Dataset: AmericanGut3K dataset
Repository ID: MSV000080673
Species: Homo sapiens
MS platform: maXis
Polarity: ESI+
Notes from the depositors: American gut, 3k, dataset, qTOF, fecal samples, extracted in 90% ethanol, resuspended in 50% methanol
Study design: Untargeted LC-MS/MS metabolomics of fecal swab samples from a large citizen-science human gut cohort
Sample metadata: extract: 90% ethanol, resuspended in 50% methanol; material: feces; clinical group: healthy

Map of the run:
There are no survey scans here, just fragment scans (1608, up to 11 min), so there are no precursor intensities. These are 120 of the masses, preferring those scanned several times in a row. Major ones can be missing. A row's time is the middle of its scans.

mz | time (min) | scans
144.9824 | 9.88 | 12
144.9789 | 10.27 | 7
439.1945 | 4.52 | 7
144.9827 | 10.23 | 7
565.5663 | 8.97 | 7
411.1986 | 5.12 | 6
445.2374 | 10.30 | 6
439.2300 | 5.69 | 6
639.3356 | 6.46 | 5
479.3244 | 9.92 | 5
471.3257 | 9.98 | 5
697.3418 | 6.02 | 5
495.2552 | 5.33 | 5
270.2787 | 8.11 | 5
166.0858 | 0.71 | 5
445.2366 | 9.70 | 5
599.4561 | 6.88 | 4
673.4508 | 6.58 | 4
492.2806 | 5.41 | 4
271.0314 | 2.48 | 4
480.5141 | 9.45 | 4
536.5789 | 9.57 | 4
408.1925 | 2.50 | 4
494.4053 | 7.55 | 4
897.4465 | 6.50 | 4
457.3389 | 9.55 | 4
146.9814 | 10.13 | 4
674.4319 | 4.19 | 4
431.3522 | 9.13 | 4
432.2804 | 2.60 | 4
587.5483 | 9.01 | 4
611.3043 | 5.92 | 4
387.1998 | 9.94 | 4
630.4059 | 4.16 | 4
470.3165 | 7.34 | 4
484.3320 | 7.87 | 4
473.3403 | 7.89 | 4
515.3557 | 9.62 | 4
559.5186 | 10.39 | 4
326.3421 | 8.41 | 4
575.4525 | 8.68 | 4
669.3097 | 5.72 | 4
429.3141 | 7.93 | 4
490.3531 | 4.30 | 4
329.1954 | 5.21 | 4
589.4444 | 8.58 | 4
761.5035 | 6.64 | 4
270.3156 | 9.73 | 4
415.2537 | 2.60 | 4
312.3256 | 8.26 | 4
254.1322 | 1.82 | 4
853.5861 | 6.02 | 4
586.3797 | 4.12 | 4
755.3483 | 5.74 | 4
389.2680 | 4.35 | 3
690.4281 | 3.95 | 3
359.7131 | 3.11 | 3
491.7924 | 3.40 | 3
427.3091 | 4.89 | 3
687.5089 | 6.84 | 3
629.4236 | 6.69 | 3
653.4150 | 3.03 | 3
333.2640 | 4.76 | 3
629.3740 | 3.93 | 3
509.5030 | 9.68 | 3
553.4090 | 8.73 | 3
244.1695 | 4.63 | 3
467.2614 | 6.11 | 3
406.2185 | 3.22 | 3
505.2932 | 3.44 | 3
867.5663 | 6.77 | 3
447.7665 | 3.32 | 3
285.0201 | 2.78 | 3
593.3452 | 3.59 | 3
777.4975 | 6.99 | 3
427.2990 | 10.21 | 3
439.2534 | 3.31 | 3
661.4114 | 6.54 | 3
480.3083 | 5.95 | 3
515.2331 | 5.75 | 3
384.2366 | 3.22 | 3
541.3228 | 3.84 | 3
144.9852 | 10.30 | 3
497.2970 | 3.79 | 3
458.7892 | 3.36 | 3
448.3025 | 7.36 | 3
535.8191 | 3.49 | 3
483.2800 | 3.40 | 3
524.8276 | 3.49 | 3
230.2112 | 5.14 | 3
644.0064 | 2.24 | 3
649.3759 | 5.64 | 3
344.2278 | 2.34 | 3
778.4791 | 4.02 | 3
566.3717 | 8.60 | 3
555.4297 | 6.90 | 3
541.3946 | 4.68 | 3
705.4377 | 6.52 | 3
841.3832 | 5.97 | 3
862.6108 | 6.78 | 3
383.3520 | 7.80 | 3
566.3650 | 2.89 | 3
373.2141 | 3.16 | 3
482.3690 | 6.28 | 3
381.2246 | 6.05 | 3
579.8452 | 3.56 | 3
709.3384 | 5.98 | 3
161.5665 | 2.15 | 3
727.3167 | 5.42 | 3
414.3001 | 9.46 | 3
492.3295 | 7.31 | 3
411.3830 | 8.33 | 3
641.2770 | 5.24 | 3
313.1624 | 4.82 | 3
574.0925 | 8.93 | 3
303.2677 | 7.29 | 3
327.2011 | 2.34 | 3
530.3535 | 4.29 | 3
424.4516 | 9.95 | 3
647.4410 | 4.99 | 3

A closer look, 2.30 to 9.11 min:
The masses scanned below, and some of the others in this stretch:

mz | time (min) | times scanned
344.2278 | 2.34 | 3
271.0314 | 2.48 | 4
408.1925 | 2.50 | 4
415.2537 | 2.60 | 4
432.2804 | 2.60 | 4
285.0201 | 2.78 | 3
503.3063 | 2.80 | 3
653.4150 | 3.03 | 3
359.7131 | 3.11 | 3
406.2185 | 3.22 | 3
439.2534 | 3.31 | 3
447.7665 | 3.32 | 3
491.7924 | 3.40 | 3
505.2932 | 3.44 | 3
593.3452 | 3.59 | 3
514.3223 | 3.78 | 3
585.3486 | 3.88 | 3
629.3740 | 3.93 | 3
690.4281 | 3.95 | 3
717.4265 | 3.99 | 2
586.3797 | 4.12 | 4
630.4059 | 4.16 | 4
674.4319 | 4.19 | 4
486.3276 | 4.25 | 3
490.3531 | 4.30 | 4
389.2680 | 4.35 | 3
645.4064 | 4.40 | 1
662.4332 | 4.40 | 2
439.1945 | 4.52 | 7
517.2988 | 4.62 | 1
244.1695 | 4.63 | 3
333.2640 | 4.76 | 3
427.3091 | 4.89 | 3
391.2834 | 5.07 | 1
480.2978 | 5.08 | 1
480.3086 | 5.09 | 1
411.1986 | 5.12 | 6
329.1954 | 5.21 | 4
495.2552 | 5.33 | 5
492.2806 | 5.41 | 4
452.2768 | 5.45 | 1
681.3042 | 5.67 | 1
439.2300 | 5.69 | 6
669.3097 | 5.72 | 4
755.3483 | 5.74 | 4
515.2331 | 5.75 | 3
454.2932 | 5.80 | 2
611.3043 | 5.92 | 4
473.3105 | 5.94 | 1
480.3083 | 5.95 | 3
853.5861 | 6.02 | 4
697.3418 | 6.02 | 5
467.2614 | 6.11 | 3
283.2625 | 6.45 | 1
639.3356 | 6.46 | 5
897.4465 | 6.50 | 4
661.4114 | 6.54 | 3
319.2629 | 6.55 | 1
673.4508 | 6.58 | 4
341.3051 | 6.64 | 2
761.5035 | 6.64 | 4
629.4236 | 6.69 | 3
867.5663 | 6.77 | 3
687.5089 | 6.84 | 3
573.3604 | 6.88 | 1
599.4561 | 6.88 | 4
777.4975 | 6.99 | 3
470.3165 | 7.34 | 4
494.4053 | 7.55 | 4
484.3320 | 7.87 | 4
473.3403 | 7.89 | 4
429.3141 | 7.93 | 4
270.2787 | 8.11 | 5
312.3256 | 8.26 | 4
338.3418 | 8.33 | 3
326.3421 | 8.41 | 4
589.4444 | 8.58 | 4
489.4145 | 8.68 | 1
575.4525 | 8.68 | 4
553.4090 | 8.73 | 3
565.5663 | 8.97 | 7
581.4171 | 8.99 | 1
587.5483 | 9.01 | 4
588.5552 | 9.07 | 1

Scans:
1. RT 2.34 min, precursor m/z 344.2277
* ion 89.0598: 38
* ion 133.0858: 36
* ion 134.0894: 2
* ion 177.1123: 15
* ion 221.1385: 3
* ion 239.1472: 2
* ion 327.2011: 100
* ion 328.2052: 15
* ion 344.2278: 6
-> C14H30O8, seen as [M+NH4]+; assigned to heptaethylene glycol, OCCOCCOCCOCCOCCOCCOCCO. Confidence 0.97. Likely class: Organooxygen compounds.
Structure candidates for C14H30O8 [M+NH4]+, most likely first: heptaethylene glycol, OCCOCCOCCOCCOCCOCCOCCO, p=97%; none of these, p=3%

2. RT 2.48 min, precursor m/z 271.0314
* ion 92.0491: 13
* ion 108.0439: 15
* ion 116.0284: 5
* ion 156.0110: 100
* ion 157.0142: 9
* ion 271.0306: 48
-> Fragment formulas: 156.0110 C6H6NO2S+, 108.0439 C6H6NO+, 92.0491 C6H6N+. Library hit: sulfamethizole; C9H10N4O2S2; [M+H]+; Cc1nnc(NS(=O)(=O)c2ccc(N)cc2)s1. (Benzene and substituted derivatives)

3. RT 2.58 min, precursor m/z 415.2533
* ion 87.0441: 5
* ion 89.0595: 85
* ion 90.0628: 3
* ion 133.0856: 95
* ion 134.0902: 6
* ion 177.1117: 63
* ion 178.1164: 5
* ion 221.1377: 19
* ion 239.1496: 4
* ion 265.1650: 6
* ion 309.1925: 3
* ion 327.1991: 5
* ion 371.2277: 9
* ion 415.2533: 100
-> Assigned product ions: 371.2277 C16H35O9+, 265.1650 C12H25O6+, 221.1377 C10H21O5+, 177.1117 C8H17O4+, 133.0856 C6H13O3+, 89.0595 C4H9O2+. Neutral formula C18H38O10 ([M+H]+); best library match Nonaethylene glycol, SMILES OCCOCCOCCOCCOCCOCCOCCOCCOCCO. Compound class: Organic oxygen compounds > Organooxygen compounds.

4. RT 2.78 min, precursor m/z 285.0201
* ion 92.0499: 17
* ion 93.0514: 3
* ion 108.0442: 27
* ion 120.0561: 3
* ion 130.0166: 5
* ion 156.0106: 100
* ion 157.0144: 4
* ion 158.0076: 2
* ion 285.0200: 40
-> Fragment formulas: 156.0106 C6H6NO2S+, 108.0442 C6H6NO+. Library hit: Sulfachloropyridazine; C10H9ClN4O2S; [M+H]+; Nc1ccc(S(=O)(=O)Nc2ccc(Cl)nn2)cc1. Could also be Sulfaclozine (Nc1ccc(S(=O)(=O)Nc2cncc(Cl)n2)cc1). (Benzene and substituted derivatives)

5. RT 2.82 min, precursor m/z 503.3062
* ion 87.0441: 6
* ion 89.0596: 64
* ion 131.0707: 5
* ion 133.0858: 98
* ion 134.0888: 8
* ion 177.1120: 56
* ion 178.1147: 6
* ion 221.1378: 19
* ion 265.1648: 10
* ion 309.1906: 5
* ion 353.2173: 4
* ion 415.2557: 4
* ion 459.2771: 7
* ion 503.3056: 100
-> [M+H]+ of undecaethylene glycol (C22H46O12); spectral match. OCCOCCOCCOCCOCCOCCOCCOCCOCCOCCOCCO. (Organic oxygen compounds > Organooxygen compounds)

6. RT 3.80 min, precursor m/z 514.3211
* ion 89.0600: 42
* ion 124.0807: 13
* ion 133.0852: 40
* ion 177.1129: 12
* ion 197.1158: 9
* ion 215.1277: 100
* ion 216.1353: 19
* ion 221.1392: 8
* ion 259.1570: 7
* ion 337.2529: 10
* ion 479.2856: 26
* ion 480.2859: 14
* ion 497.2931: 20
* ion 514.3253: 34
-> Ion C23H48NO11+, likely [M+NH4]+ of C23H44O11; structure open. Confidence 0.90.
Structure candidates for C23H44O11 [M+NH4]+, most likely first: O=C(O)CCCCCCCC(=O)OCCOCCOCCOCCOCCOCCOCCO (in silico), p=20%; none of these, p=80%

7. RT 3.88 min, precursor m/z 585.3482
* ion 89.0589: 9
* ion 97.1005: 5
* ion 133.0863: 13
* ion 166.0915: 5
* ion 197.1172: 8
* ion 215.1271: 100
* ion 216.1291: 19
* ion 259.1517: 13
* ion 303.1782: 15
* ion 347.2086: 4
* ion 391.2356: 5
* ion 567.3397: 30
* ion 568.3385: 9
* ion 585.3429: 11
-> Ion C27H53O13+, likely [M+H]+ of C27H52O13; structure open. Confidence 0.93.
Structure candidates for C27H52O13 [M+H]+, most likely first: O=C(O)CCCCCCCC(=O)OCCOCCOCCOCCOCCOCCOCCOCCOCCO (in silico), p=17%; O=C(CCCCCCCC(=O)OCCOCCOCCOCCOCCO)OCCOCCOCCOCCO (in silico), p=4%; none of these, p=79%

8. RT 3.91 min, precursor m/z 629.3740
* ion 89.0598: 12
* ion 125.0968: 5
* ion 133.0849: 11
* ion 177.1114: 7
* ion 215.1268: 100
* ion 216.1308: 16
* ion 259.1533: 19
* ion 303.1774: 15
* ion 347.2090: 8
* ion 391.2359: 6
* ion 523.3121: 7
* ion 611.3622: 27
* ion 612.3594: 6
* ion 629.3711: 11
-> Ion C29H57O14+, likely [M+H]+ of C29H56O14; structure open. Confidence 0.97.
Structure candidates for C29H56O14 [M+H]+, most likely first: O=C(O)CCCCCCCC(=O)OCCOCCOCCOCCOCCOCCOCCOCCOCCOCCO (in silico), p=20%; none of these, p=80%

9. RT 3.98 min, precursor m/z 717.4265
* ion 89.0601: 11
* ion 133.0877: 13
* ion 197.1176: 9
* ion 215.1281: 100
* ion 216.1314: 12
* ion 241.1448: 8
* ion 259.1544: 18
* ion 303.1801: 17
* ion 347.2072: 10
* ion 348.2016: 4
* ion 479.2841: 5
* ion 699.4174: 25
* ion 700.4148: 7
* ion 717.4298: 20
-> Ion C33H65O16+, likely [M+H]+ of C33H64O16; structure open. Confidence 0.96.
Structure candidates for C33H64O16 [M+H]+, most likely first: O=C(O)CCCCCCCC(=O)OCCOCCOCCOCCOCCOCCOCCOCCOCCOCCOCCOCCO (in silico), p=21%; none of these, p=79%

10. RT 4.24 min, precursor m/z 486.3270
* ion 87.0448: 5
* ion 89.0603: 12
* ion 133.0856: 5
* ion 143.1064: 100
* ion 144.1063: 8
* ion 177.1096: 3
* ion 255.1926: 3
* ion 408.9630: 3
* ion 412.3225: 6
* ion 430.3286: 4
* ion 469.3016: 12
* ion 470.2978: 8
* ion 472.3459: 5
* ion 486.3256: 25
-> Fragment formulas: 470.2978 C21H44NO10+, 469.3016 C22H45O10+, 143.1064 C8H15O2+, 89.0603 C4H9O2+. Ion C22H48NO10+, likely [M+NH4]+ of C22H44O10; structure open. Confidence 0.94.
Structure candidates for C22H44O10 [M+NH4]+, most likely first: CCCCCC(=O)OCCOCCOCCOCCOCCOCCOCCOCCO, p=45%; none of these, p=55%

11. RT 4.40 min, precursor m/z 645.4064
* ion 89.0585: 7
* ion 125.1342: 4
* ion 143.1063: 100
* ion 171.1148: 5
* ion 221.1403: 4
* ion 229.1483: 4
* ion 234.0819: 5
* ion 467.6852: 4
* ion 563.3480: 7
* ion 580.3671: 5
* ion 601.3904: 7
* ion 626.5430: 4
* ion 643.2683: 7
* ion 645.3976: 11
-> Composition C30H61O14+; not identified further. Confidence 0.92.

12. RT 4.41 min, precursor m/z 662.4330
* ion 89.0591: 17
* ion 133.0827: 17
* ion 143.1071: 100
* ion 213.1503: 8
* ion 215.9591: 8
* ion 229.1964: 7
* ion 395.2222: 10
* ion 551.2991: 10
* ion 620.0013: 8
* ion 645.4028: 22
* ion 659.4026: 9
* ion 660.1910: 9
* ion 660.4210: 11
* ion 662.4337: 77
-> Composition C30H64NO14+; not identified further. Confidence 0.91.

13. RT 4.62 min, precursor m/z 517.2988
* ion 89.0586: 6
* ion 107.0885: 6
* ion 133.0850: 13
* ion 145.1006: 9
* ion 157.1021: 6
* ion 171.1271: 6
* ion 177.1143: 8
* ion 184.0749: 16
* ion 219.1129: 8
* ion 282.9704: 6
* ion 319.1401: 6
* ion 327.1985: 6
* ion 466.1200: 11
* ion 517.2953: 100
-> Low-mass fragments fit 145.1006 C11H13+, 89.0586 C4H9O2+. Possible markers: 89.0586 (polyethylene glycol unit).

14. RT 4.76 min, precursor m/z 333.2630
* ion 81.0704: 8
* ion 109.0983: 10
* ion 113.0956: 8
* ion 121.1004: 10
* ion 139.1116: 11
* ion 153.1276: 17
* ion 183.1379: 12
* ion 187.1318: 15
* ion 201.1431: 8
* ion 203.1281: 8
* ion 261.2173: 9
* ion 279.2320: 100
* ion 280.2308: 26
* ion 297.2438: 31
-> Ion C18H37O5+, likely [M+H]+ of C18H36O5; structure open. Confidence 0.96. Likely class: Fatty Acyls.
Structure candidates for C18H36O5 [M+H]+, most likely first: 10,11,12-trihydroxyoctadecanoic acid, CCCCCCC(O)C(O)C(O)CCCCCCCCC(=O)O, p=9%; 9,11,12-trihydroxyoctadecanoic acid, CCCCCCC(O)C(O)CC(O)CCCCCCCC(=O)O, p=4%; 9,10,12-trihydroxyoctadecanoic acid, CCCCCCC(O)CC(O)C(O)CCCCCCCC(=O)O, p=4%; Isophloionolic acid, O=C(O)CCCCCCCC(O)C(O)CCCCCCCCO, p=3%; none of these, p=80%

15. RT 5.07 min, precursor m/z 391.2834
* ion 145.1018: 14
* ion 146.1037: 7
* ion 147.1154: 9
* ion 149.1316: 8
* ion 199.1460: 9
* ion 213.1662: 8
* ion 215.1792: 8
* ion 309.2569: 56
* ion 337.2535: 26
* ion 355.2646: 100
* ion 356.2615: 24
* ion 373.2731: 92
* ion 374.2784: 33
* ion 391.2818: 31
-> Formula C24H38O4, ion [M+H]+. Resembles 12-Ketolithocholic acid (CC(CCC(=O)O)C1CCC2C3CCC4CC(O)CCC4(C)C3CC(=O)C12C) but not peak for peak; possibly an isomer. Class: Lipids and lipid-like molecules > Steroids and steroid derivatives.

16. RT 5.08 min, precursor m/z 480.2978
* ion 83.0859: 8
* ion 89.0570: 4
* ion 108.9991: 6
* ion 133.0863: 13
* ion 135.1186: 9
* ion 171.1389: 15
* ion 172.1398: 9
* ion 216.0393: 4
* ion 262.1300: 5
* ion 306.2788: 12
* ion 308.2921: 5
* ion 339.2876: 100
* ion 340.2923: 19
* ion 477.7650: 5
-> Low-mass fragments fit 133.0863 C6H13O3+, 83.0859 C6H11+.

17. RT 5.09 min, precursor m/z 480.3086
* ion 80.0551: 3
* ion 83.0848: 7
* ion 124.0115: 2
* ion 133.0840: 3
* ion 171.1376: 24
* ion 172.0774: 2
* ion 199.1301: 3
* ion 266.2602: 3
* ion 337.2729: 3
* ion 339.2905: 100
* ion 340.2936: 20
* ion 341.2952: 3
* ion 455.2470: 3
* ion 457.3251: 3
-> Peaks explained: 339.2905 C21H39O3+, 171.1376 C10H19O2+, 83.0848 C6H11+. lysophosphatidylethanolamine; LPE 18:1; C23H46NO7P; [M+H]+.

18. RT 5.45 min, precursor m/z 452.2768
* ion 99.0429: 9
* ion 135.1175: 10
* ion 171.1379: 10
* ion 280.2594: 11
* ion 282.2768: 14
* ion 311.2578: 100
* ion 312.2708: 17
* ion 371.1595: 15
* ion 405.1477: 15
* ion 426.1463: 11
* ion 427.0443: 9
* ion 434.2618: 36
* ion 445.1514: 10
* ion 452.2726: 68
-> Assigned ions: 311.2578 C19H35O3+, 282.2768 C18H36NO+. [M+H]+ of LPE 16:1, C21H42NO7P (rule-based lipid annotation).

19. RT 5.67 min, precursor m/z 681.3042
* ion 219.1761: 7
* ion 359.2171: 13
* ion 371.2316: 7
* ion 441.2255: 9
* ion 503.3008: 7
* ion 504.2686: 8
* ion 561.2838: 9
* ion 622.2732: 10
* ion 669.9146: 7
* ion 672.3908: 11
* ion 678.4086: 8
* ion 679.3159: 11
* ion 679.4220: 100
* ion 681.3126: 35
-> Ion formula probably C32H50NaO14+. A better scan would help confirm this. Some main peaks are unassigned, so the spectrum may be mixed.

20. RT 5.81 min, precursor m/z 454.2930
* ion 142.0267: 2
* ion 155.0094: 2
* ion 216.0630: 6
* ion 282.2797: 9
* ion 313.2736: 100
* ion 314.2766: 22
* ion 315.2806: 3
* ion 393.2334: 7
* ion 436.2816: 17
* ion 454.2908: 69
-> [M+H]+ of LPE 16:0, C21H44NO7P (rule-based lipid annotation). The spectrum gives chain length, not branching or attachment site.

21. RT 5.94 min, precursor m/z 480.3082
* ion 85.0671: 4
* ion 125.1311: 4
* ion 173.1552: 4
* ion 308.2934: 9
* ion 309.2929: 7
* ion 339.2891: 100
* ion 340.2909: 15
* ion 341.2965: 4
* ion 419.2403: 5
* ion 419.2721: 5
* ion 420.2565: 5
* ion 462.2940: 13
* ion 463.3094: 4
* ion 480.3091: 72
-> Fragment formulas: 462.2940 C23H45NO6P+, 339.2891 C21H39O3+, 308.2934 C20H38NO+. LPE 18:1, C23H46NO7P, [M+H]+; lysophosphatidylethanolamine by its class-specific fragments.

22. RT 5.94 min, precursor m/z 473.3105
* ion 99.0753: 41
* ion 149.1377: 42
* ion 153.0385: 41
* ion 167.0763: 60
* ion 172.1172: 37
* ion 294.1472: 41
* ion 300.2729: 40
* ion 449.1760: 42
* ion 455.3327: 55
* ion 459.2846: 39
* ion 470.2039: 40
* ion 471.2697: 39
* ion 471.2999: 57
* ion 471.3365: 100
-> No annotation.

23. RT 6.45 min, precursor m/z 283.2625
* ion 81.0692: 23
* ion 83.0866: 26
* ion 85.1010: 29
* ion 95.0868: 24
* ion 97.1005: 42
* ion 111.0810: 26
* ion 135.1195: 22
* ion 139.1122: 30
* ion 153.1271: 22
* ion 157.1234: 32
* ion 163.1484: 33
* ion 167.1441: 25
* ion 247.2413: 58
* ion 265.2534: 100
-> Composition C18H35O2+; not identified further. May be an in-source fragment. Confidence 1.00.

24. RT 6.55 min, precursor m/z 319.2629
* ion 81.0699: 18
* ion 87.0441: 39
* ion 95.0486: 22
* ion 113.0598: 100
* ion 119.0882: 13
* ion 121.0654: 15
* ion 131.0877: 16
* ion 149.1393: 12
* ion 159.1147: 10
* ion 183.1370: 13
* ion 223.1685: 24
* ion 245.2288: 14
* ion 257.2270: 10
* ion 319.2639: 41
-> Assigned product ions: 113.0598 C6H9O2+, 87.0441 C4H7O2+. Composition C21H35O2+; not identified further. Confidence 0.98.
Structure candidates for C21H34O2 [M+H]+, most likely first: 3alpha-hydroxy-5alpha-pregnan-20-one, CC(=O)C1CCC2C3CCC4CC(O)CCC4(C)C3CCC12C, p=24%; CC(=O)OC1CCC2C3CCC4CCCCC4(C)C3CCC12C, p=14%; CC1CC(=O)CC2CCC3C(CCC4(C)C3CCC4(C)O)C12C, p=10%; 5alpha-pregnan-20beta-ol-3-one, CC(O)C1CCC2C3CCC4CC(=O)CCC4(C)C3CCC12C, p=6%; none of these, p=46%

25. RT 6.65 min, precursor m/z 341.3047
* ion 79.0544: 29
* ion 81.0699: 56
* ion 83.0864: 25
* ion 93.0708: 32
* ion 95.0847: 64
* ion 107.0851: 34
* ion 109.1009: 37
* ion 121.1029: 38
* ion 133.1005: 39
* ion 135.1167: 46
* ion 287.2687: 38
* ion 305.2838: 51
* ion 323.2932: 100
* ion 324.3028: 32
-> Assigned ions: 323.2932 C21H39O2+, 305.2838 C21H37O+, 135.1167 C10H15+, 133.1005 C10H13+, 95.0847 C7H11+, 81.0699 C6H9+. Ion C21H41O3+, likely [M+H]+ of C21H40O3; structure open. Confidence 0.97.
Structure candidates for C21H40O3 [M+H]+, most likely first: henicosa-12,15-diene-1,2,4-triol, CCCCCC=CCC=CCCCCCCCC(O)CC(O)CO, p=27%; henicosa-12,15-diene-1,2,3-triol, CCCCCC=CCC=CCCCCCCCCC(O)C(O)CO, p=5%; none of these, p=68%

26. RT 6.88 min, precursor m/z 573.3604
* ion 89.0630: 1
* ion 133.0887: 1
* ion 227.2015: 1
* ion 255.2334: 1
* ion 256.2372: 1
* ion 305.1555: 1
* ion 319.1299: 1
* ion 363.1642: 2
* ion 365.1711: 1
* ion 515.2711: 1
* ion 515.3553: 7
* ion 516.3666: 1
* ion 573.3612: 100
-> Ion C28H54NaO10+, likely [M+Na]+ of C28H54O10; structure open. Confidence 0.92.
Structure candidates for C28H54O10 [M+Na]+, most likely first: CCCCCCCCCCCCCC(=O)OCCOCCOCCOCCOCCOCCOCC(=O)O (in silico), p=22%; none of these, p=78%

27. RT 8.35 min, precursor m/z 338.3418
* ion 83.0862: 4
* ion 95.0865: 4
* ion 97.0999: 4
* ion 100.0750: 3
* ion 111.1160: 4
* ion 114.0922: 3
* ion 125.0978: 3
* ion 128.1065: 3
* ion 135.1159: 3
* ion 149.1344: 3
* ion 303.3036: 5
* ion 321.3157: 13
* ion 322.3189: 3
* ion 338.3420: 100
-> Ion C22H44NO+, likely [M+H]+ of C22H43NO; structure open. Confidence 0.96. Likely class: Fatty Acyls.

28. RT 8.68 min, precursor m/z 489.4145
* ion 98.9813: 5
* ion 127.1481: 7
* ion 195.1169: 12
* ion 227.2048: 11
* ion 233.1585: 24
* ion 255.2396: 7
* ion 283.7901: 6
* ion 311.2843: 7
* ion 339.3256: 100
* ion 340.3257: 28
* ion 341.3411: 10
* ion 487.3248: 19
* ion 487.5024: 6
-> Fragments: 341.3411 C22H45O2+, 339.3256 C22H43O2+, 127.1481 C9H19+. Ion C28H57O6+, likely [M+H]+ of C28H56O6; structure open. Confidence 0.94. Likely class: Fatty Acyls.
Structure candidates for C28H56O6 [M+H]+, most likely first: CCCCCCCCCCCCCCCCCCCC(=O)OCCOCCOCCOCCO (in silico), p=19%; none of these, p=81%

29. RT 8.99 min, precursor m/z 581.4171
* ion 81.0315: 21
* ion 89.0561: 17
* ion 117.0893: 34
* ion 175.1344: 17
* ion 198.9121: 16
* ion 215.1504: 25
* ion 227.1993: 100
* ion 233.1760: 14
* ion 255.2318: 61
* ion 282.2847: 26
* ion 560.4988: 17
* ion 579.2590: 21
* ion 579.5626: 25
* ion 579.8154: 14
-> Ion formula probably C35H58NaO5+. This ion alone may not settle the call.

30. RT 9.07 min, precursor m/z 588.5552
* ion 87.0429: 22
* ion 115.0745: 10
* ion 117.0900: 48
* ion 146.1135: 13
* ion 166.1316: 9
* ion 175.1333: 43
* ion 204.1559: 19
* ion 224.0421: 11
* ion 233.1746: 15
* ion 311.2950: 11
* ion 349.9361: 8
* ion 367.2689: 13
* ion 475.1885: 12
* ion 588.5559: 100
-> Low-mass fragments fit 87.0429 C4H7O2+. Formula candidates: C35H74NO5+, score 0.28.

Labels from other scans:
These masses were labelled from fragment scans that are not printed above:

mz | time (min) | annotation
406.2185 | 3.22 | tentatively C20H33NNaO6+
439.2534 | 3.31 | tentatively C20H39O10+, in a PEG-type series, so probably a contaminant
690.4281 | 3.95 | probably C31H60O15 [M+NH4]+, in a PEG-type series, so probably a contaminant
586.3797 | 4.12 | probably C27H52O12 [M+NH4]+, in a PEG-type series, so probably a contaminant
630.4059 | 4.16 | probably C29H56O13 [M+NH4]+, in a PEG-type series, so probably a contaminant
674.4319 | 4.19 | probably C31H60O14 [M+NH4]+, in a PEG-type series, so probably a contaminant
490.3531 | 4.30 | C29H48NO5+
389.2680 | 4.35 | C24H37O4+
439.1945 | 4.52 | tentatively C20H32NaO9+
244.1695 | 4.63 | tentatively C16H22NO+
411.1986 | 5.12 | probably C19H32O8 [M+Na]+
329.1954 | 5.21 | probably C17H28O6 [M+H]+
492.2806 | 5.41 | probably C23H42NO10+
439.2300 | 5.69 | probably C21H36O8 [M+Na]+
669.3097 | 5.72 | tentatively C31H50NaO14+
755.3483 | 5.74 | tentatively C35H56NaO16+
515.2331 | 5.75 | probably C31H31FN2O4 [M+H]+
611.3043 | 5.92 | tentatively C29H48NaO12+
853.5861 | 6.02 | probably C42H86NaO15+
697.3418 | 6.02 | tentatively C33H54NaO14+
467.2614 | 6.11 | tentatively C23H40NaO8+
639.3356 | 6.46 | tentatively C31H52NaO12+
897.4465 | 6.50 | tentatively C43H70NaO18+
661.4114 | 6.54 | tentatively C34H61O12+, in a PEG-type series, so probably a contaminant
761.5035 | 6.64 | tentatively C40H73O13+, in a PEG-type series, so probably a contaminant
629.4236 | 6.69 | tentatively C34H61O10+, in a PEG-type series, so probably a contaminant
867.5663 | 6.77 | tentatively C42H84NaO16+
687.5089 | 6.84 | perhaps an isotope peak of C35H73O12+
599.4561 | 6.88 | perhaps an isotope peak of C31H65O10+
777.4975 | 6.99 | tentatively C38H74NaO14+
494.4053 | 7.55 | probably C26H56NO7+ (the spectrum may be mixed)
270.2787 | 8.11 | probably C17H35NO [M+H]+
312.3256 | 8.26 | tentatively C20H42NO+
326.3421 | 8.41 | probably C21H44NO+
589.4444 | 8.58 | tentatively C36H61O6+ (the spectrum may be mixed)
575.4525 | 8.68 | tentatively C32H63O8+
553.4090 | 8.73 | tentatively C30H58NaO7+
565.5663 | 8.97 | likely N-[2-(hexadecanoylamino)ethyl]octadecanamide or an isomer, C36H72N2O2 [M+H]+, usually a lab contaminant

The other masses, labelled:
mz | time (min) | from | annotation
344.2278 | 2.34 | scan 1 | heptaethylene glycol, C14H30O8 [M+NH4]+, usually a lab contaminant
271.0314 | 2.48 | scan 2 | putatively sulfamethizole, C9H10N4O2S2 [M+H]+, often an added standard
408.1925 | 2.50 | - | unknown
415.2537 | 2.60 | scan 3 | putatively Nonaethylene glycol, C18H38O10 [M+H]+, usually a lab contaminant
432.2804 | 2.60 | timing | probably [M+NH4]+ of the molecule that gives 415.2537 (putatively Nonaethylene glycol), usually a lab contaminant
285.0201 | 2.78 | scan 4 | putatively Sulfachloropyridazine or an isomer, C10H9ClN4O2S [M+H]+, often an added standard
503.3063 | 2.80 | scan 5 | putatively undecaethylene glycol, C22H46O12 [M+H]+, usually a lab contaminant
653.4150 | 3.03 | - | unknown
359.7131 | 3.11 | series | probably an ethoxylated polymer, one of a series 44.026 Da apart in neutral mass
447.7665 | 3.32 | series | probably an ethoxylated polymer, one of a series 44.026 Da apart in neutral mass
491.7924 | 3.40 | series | probably an ethoxylated polymer, one of a series 44.026 Da apart in neutral mass
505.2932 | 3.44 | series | probably an ethoxylated polymer, one of a series 44.026 Da apart in neutral mass
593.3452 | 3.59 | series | probably an ethoxylated polymer, one of a series 44.026 Da apart in neutral mass
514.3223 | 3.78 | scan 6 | probably C23H44O11 [M+NH4]+
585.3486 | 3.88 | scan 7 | probably C27H52O13 [M+H]+, in a PEG-type series, so probably a contaminant
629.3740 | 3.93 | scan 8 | probably C29H56O14 [M+H]+, in a PEG-type series, so probably a contaminant
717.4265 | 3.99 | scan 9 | probably C33H64O16 [M+H]+, in a PEG-type series, so probably a contaminant
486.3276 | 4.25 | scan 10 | probably C22H44O10 [M+NH4]+
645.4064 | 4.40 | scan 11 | C30H61O14+, in a PEG-type series, so probably a contaminant
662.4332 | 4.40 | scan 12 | C30H64NO14+
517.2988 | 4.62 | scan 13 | unknown
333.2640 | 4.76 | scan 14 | probably C18H36O5 [M+H]+
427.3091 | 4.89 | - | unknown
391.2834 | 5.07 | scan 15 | tentatively 12-Ketolithocholic acid or an isomer, C24H38O4 [M+H]+
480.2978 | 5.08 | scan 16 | unknown
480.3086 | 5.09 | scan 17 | LPE 18:1, C23H46NO7P [M+H]+
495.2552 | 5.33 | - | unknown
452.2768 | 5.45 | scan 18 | LPE 16:1, C21H42NO7P [M+H]+
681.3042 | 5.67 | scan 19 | tentatively C32H50NaO14+ (the spectrum may be mixed)
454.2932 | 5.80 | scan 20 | LPE 16:0, C21H44NO7P [M+H]+
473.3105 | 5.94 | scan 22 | unknown
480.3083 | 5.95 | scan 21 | LPE 18:1, C23H46NO7P [M+H]+
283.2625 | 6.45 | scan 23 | C18H35O2+
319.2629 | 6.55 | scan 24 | C21H35O2+
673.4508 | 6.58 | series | probably an ethoxylated polymer, one of a series 44.026 Da apart in neutral mass
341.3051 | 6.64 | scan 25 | probably C21H40O3 [M+H]+
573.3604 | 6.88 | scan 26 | probably C28H54O10 [M+Na]+, in a PEG-type series, so probably a contaminant
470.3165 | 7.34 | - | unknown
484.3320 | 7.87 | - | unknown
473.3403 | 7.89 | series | probably an ethoxylated polymer, one of a series 44.026 Da apart in neutral mass
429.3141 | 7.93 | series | probably an ethoxylated polymer, one of a series 44.026 Da apart in neutral mass
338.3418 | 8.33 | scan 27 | probably C22H43NO [M+H]+
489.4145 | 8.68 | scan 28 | probably C28H56O6 [M+H]+
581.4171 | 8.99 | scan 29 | tentatively C35H58NaO5+
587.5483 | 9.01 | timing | probably [M+Na]+ of the molecule that gives 565.5663 (likely N-[2-(hexadecanoylamino)ethyl]octadecanamide or an isomer), usually a lab contaminant
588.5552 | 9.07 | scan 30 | unknown

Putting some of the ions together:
- At 2.60 min, 2 masses probably come from one molecule, putatively Nonaethylene glycol (C18H38O10), usually a lab contaminant: 415.2537 [M+H]+ and 432.2804 [M+NH4]+.
- At 8.97 min, 2 masses probably come from one molecule, likely N-[2-(hexadecanoylamino)ethyl]octadecanamide or an isomer (C36H72N2O2), usually a lab contaminant: 565.5663 [M+H]+ and 587.5483 [M+Na]+.